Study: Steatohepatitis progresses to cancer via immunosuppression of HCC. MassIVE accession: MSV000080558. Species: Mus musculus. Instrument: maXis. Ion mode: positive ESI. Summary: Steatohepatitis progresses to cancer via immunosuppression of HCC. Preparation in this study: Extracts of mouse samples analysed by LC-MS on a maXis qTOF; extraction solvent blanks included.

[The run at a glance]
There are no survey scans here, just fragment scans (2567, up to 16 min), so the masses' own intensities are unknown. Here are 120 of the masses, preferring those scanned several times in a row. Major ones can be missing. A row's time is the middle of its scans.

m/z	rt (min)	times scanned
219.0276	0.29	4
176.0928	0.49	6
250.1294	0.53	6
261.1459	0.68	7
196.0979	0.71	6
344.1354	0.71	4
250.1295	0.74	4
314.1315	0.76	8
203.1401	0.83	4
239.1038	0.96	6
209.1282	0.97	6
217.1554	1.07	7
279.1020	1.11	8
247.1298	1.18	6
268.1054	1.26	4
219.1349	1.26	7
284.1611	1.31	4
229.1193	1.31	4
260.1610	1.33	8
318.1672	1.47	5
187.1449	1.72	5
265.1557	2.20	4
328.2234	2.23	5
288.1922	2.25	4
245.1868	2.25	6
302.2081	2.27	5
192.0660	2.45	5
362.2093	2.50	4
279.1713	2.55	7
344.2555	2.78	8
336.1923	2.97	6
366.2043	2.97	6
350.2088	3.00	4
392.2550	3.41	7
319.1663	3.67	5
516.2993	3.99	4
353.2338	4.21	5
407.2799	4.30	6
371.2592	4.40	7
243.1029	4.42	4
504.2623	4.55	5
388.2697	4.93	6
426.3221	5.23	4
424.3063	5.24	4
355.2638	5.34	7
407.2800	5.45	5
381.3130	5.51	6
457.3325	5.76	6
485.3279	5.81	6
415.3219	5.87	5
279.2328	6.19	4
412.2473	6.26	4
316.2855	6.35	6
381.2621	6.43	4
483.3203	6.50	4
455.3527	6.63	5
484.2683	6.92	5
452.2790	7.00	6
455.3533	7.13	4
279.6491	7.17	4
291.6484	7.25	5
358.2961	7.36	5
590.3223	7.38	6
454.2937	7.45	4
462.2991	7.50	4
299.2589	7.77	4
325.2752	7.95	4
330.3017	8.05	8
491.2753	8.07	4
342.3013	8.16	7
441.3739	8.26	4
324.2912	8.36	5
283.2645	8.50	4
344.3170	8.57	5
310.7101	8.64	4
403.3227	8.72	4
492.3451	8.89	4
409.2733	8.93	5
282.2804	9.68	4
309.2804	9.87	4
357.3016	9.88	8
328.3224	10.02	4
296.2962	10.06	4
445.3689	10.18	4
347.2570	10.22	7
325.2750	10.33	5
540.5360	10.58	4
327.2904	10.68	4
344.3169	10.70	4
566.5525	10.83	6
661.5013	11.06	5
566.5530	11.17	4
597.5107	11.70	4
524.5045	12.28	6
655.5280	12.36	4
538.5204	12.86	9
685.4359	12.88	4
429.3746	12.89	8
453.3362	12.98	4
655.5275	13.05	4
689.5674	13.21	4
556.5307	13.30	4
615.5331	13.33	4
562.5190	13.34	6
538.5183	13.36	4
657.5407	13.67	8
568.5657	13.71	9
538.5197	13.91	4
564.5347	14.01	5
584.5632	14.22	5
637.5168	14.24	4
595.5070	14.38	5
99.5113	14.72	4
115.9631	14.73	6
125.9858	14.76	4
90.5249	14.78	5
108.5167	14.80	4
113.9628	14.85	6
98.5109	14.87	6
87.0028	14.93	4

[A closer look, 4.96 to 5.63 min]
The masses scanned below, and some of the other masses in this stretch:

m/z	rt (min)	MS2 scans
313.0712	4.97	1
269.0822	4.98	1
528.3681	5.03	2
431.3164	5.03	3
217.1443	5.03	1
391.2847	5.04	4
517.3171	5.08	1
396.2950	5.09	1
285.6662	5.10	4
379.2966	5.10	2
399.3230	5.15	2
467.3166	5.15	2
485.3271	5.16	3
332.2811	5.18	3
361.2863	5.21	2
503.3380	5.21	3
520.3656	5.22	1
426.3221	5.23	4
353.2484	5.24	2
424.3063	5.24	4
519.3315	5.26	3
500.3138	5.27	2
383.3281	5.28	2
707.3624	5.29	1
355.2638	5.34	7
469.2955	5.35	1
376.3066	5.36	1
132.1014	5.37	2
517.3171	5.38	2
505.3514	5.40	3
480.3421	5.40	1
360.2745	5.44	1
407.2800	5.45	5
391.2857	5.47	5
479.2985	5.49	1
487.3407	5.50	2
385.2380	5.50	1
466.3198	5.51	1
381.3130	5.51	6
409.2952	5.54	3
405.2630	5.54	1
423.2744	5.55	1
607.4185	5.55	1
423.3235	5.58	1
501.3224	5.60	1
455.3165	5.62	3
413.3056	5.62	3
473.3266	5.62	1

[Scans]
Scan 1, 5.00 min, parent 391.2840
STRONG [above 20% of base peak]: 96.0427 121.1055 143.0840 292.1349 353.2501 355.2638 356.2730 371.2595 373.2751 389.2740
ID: The ion is best explained as C24H39O4+.
Peak assignments: 143.0840 C11H11+; 355.2638 C24H35O2+ (2 H2O lost); 373.2751 C24H37O3+ (H2O lost)

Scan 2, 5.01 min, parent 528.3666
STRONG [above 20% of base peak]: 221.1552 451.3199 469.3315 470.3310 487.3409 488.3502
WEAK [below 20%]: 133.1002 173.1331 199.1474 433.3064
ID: Ion formula probably C32H50NO5+. Confidence 0.56.
Peak assignments: 133.1002 C10H13+; 173.1331 C13H17+; 199.1474 C15H19+; 221.1552 C14H21O2+; 433.3064 C30H41O2+; 451.3199 C30H43O3+ (C2H7NO2 lost); 469.3315 C30H45O4+ (C2H5NO lost); 487.3409 C30H47O5+ (C2H3N lost)

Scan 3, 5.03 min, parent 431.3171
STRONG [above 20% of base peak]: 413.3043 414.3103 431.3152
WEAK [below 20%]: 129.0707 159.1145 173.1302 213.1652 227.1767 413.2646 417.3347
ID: Ion formula C27H43O4+; adduct and structure open. Confidence 0.98.
Peak assignments: 129.0707 C10H9+; 213.1652 C16H21+; 413.3043 C27H41O3+ (H2O lost); 431.3152 precursor

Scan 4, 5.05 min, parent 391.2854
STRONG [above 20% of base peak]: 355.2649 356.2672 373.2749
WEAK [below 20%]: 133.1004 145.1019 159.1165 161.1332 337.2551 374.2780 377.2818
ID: Ion formula C24H39O4+; adduct and structure open. Confidence 1.00. Class: Steroids and steroid derivatives.
Peak assignments: 133.1004 C10H13+; 145.1019 C11H13+; 159.1165 C12H15+; 161.1332 C12H17+; 337.2551 C24H33O+ (3 H2O lost); 355.2649 C24H35O2+ (2 H2O lost); 373.2749 C24H37O3+ (H2O lost)

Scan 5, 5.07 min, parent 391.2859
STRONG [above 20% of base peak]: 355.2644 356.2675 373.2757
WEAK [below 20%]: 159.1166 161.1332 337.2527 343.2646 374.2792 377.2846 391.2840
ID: Ion formula C24H39O4+; adduct and structure open. Confidence 1.00.
Peak assignments: 159.1166 C12H15+; 161.1332 C12H17+; 337.2527 C24H33O+ (3 H2O lost); 343.2646 C23H35O2+ (CH4O2 lost); 355.2644 C24H35O2+ (2 H2O lost); 373.2757 C24H37O3+ (H2O lost); 391.2840 precursor

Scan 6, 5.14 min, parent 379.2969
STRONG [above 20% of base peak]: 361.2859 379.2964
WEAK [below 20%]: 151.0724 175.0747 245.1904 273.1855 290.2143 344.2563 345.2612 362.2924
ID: Likely formula C22H38N2O3 ([M+H]+, ion C22H39N2O3+). Confidence 0.77.
Peak assignments: 175.0747 C11H11O2+; 245.1904 C17H25O+; 344.2563 C22H34NO2+ (H2O + NH3 lost); 361.2859 C22H37N2O2+ (H2O lost); 379.2964 precursor

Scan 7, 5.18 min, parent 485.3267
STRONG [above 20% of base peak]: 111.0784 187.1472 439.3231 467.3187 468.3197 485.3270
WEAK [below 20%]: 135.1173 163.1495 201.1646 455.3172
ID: Ion formula C30H45O5+; adduct and structure open. Confidence 0.93.
Peak assignments: 135.1173 C10H15+; 187.1472 C14H19+; 201.1646 C15H21+; 439.3231 C29H43O3+ (CH2O2 lost); 455.3172 C29H43O4+ (CH2O lost); 467.3187 C30H43O4+ (H2O lost); 485.3270 precursor

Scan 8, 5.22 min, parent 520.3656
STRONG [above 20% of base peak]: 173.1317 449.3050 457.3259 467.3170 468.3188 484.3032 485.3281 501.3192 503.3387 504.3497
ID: Ion formula probably C30H50NO6+.

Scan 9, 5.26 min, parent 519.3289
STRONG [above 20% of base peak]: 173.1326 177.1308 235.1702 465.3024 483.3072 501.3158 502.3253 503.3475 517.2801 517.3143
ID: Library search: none. Candidate ion formulas, none certain: C25H47N2O9+, score 0.57. The first would be C25H46N2O9 as [M+H]+. Assuming C25H47N2O9+: fragment formulas: 501.3158 C25H45N2O8+, 483.3072 C25H43N2O7+, 465.3024 C23H45O9+, 235.1702 C15H23O2+, 173.1326 C13H17+. Mass differences fit H2O to 501.3158, 2 H2O to 483.3072.

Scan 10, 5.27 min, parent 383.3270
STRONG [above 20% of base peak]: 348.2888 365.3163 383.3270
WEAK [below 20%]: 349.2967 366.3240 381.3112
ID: Likely formula C22H42N2O3 ([M+H]+, ion C22H43N2O3+). Confidence 0.95.
Peak assignments: 348.2888 C22H38NO2+ (H2O + NH3 lost); 365.3163 C22H41N2O2+ (H2O lost); 383.3270 precursor

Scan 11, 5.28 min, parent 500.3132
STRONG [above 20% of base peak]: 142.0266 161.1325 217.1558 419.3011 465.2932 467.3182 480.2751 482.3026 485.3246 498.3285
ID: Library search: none. Formula: undetermined. Mass differences fit H2O to 482.3026. Low-mass fragments fit 161.1325 C12H17+.

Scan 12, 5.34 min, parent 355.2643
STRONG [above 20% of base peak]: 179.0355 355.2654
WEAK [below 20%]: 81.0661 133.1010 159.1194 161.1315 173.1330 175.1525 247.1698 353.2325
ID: Ion formula C24H35O2+; adduct and structure open.

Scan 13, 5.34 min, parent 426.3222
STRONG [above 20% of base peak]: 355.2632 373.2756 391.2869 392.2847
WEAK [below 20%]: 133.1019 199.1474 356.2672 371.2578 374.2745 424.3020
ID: [M+NH4]+ of C24H40O5; probably cholic acid, CC(CCC(=O)O)C1CCC2C3C(O)CC4CC(O)CCC4(C)C3CC(O)C12C or a near isomer. Confidence 0.85. Class: Steroids and steroid derivatives.
Peak assignments: 133.1019 C10H13+; 199.1474 C15H19+; 355.2632 C24H35O2+; 373.2756 C24H37O3+ (2 H2O + NH3 lost); 391.2869 C24H39O4+ (H2O + NH3 lost)
Ranked candidates for C24H40O5 [M+NH4]+: 0.34 cholic acid, CC(CCC(=O)O)C1CCC2C3C(O)CC4CC(O)CCC4(C)C3CC(O)C12C; 0.16 Muricholic acid, CC(CCC(=O)O)C1CCC2C3C(O)C(O)C4CC(O)CCC4(C)C3CCC12C; 0.05 1,3,12-Trihydroxycholan-24-oic acid, CC(CCC(=O)O)C1CCC2C3CCC4CC(O)CC(O)C4(C)C3CC(O)C12C; 0.04 avicholic acid, CC(CCC(=O)O)C1C(O)CC2C3C(O)CC4CC(O)CCC4(C)C3CCC21C; 0.04 6a,12a-Dihydroxylithocholic acid, CC(CCC(=O)O)C1CCC2C3CC(O)C4CC(O)CCC4(C)C3CC(O)C12C; 0.37 other

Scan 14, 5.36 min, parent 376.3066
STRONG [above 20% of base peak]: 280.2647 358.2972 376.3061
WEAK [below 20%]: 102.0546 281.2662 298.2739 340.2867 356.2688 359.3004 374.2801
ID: Ion formula probably C20H42NO5+. Confidence 0.88.
Peak assignments: 102.0546 C4H8NO2+; 280.2647 C18H34NO+; 298.2739 C18H36NO2+ (C2H6O3 lost); 340.2867 C20H38NO3+ (2 H2O lost); 358.2972 C20H40NO4+ (H2O lost); 376.3061 precursor
Ranked candidates for C20H41NO5 [M+H]+: 0.14 N-acetyl-3,5,11,18-tetrahydroxyoctadecyl-2-amine, CC(=O)NC(C)C(O)CC(O)CCCCCC(O)CCCCCCCO; 0.86 other

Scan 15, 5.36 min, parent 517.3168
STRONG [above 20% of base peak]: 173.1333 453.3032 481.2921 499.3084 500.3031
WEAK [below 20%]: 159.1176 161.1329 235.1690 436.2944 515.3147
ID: Likely formula C30H44O7 ([M+H]+, ion C30H45O7+). Confidence 0.92.
Peak assignments: 159.1176 C12H15+; 161.1329 C12H17+; 173.1333 C13H17+; 235.1690 C15H23O2+; 453.3032 C29H41O4+ (CH2O2 + H2O lost); 481.2921 C30H41O5+ (2 H2O lost); 499.3084 C30H43O6+ (H2O lost)

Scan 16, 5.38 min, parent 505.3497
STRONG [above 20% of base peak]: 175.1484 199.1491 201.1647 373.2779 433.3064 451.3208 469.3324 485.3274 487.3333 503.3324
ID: Ion formula C30H49O6+; adduct and structure open. This scan alone may not settle the call.

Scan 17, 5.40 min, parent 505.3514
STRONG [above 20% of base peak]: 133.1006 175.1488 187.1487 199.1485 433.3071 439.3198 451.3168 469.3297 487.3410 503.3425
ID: Ion formula probably C30H49O6+. Confidence 0.83.
Peak assignments: 133.1006 C10H13+; 175.1488 C13H19+; 187.1487 C14H19+; 199.1485 C15H19+; 433.3071 C30H41O2+; 439.3198 C29H43O3+; 451.3168 C30H43O3+ (3 H2O lost); 469.3297 C30H45O4+ (2 H2O lost); 487.3410 C30H47O5+ (H2O lost)

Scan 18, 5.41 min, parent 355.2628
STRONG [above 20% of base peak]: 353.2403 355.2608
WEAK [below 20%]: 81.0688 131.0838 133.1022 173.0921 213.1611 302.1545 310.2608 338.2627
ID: Ion formula C24H35O2+; adduct and structure open. This scan alone may not settle the call. Much of the strong signal is not assigned to this ion.

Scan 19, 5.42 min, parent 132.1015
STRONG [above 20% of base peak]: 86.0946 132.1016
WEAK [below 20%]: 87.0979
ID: Ion formula probably C6H14NO2+. This scan alone may not settle the call.

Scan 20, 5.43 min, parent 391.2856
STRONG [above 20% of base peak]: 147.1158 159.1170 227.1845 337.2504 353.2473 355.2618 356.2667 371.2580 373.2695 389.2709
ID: Ion formula C24H39O4+; adduct and structure open.

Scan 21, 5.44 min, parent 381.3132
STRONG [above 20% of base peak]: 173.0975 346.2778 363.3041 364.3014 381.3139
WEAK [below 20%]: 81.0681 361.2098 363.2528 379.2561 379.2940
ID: Ion formula probably C22H41N2O3+. This scan alone may not settle the call.

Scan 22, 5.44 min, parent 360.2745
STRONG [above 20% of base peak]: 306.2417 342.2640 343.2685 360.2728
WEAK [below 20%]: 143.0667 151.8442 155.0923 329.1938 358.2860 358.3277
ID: Ion formula probably C19H38NO5+.

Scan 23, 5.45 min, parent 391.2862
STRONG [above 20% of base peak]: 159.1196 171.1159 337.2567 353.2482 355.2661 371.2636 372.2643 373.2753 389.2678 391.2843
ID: Ion formula C24H39O4+; adduct and structure open.

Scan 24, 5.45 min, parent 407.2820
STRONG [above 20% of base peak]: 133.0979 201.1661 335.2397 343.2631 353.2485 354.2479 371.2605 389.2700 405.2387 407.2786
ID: Ion formula probably C24H39O5+.

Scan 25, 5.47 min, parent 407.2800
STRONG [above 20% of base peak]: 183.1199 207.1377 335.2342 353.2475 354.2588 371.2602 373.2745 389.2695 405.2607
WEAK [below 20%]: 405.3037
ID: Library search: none. Candidate ion formulas, none certain: C24H39O5+, score 0.95. Assuming C24H39O5+: assigned product ions: 389.2695 C24H37O4+, 371.2602 C24H35O3+, 353.2475 C24H33O2+, 335.2342 C24H31O+, 207.1377 C13H19O2+. Mass differences fit H2O to 389.2695, 3 H2O to 353.2475.

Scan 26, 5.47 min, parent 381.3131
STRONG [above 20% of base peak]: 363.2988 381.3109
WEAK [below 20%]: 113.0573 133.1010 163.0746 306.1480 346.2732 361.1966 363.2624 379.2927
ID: Ion formula probably C22H41N2O3+.

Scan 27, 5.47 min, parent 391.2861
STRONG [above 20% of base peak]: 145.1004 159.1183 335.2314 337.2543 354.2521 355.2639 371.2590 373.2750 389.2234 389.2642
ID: Ion formula C24H39O4+; adduct and structure open. Much of the strong signal is not assigned to this ion.

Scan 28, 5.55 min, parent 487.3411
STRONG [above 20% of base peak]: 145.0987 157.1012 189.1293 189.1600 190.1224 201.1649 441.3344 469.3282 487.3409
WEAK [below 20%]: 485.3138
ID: Ion formula C30H47O5+; adduct and structure open. This scan alone may not settle the call.

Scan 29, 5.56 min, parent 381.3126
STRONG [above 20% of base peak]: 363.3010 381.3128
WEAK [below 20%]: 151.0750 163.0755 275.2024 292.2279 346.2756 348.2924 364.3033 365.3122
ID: Ion formula probably C22H41N2O3+. Confidence 0.82.
Peak assignments: 151.0750 C9H11O2+; 163.0755 C10H11O2+; 292.2279 C18H30NO2+ (C4H11NO lost); 346.2756 C22H36NO2+ (H2O + NH3 lost); 363.3010 C22H39N2O2+ (H2O lost); 381.3128 precursor

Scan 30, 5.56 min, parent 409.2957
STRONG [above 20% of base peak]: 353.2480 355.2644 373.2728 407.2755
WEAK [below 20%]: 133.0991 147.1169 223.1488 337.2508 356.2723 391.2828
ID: [M+H]+ of C24H40O5; probably Muricholic acid, CC(CCC(=O)O)C1CCC2C3C(O)C(O)C4CC(O)CCC4(C)C3CCC12C or a near isomer. Confidence 0.77.
Peak assignments: 147.1169 C11H15+; 223.1488 C17H19+; 337.2508 C24H33O+; 355.2644 C24H35O2+ (3 H2O lost); 373.2728 C24H37O3+ (2 H2O lost); 391.2828 C24H39O4+ (H2O lost)
Ranked candidates for C24H40O5 [M+H]+: 0.17 Muricholic acid, CC(CCC(=O)O)C1CCC2C3C(O)C(O)C4CC(O)CCC4(C)C3CCC12C; 0.04 3alpha,11beta,12beta-Trihydroxy-5beta-cholan-24-oic Acid, CC(CCC(=O)O)C1CCC2C3CCC4CC(O)CCC4(C)C3C(O)C(O)C12C; 0.03 3beta,5alpha,6beta-Trihydroxycholan-24-oic Acid, CC(CCC(=O)O)C1CCC2C3CC(O)C4(O)CC(O)CCC4(C)C3CCC12C; 0.76 other

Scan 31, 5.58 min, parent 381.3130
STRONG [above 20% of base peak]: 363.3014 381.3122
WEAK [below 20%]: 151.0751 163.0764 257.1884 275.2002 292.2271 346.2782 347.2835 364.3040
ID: Ion formula probably C22H41N2O3+. Confidence 0.82.
Peak assignments: 151.0751 C9H11O2+; 163.0764 C10H11O2+; 292.2271 C18H30NO2+ (C4H11NO lost); 363.3014 C22H39N2O2+ (H2O lost); 381.3122 precursor

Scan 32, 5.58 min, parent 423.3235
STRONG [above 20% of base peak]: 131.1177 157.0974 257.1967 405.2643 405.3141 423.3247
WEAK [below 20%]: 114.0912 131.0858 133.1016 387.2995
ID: Level 4: C24H42N2O4 | [M+H]+.
Peak assignments: 114.0912 C6H12NO+; 131.0858 C10H11+; 131.1177 C6H15N2O+; 133.1016 C10H13+; 157.0974 C7H13N2O2+; 387.2995 C24H39N2O2+ (2 H2O lost); 405.3141 C24H41N2O3+ (H2O lost); 423.3247 precursor

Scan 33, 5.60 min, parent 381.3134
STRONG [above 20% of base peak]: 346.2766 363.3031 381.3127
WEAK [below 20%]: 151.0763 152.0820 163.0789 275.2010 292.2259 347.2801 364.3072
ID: Ion formula probably C22H41N2O3+. Confidence 0.82.
Peak assignments: 151.0763 C9H11O2+; 292.2259 C18H30NO2+ (C4H11NO lost); 346.2766 C22H36NO2+ (H2O + NH3 lost); 363.3031 C22H39N2O2+ (H2O lost); 381.3127 precursor

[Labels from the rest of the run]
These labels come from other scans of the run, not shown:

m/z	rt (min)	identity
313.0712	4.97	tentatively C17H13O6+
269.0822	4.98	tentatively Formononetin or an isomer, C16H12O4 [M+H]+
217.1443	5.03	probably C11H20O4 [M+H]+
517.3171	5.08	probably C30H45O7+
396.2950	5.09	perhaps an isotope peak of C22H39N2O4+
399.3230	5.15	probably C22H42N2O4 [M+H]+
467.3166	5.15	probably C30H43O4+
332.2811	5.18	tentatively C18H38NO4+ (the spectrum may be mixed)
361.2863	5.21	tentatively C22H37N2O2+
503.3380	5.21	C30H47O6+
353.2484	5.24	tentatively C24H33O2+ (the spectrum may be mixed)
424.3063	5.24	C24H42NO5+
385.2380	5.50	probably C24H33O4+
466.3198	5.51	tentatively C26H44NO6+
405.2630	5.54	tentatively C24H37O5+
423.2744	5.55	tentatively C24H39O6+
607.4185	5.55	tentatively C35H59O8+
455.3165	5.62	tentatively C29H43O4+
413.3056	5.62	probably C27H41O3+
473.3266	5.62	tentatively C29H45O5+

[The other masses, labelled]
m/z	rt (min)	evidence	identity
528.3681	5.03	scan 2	tentatively C32H50NO5+
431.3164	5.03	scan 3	C27H43O4+
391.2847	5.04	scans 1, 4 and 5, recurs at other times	C24H39O4+ (perhaps background, or a peak's tail)
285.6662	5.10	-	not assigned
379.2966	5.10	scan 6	probably C22H38N2O3 [M+H]+
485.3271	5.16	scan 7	C30H45O5+
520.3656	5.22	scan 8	tentatively C30H50NO6+
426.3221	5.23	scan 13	likely cholic acid or an isomer, C24H40O5 [M+NH4]+
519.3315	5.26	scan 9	not assigned
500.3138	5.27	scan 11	not assigned
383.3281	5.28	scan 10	probably C22H42N2O3 [M+H]+
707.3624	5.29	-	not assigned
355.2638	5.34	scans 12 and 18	probably C24H35O2+
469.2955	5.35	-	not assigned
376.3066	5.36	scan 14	tentatively C20H42NO5+
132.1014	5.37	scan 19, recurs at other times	tentatively C6H14NO2+ (perhaps background, or a peak's tail)
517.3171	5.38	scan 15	probably C30H44O7 [M+H]+
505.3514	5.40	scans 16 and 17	probably C30H49O6+
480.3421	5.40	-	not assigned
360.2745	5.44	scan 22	tentatively C19H38NO5+
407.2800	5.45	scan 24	tentatively C24H39O5+
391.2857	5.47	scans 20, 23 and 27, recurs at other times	probably C24H39O4+ (perhaps background, or a peak's tail)
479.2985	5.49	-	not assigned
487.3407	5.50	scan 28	probably C30H47O5+
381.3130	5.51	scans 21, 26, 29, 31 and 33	tentatively C22H41N2O3+
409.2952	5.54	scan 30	likely Muricholic acid or an isomer, C24H40O5 [M+H]+
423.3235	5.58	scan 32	probably C24H42N2O4 [M+H]+
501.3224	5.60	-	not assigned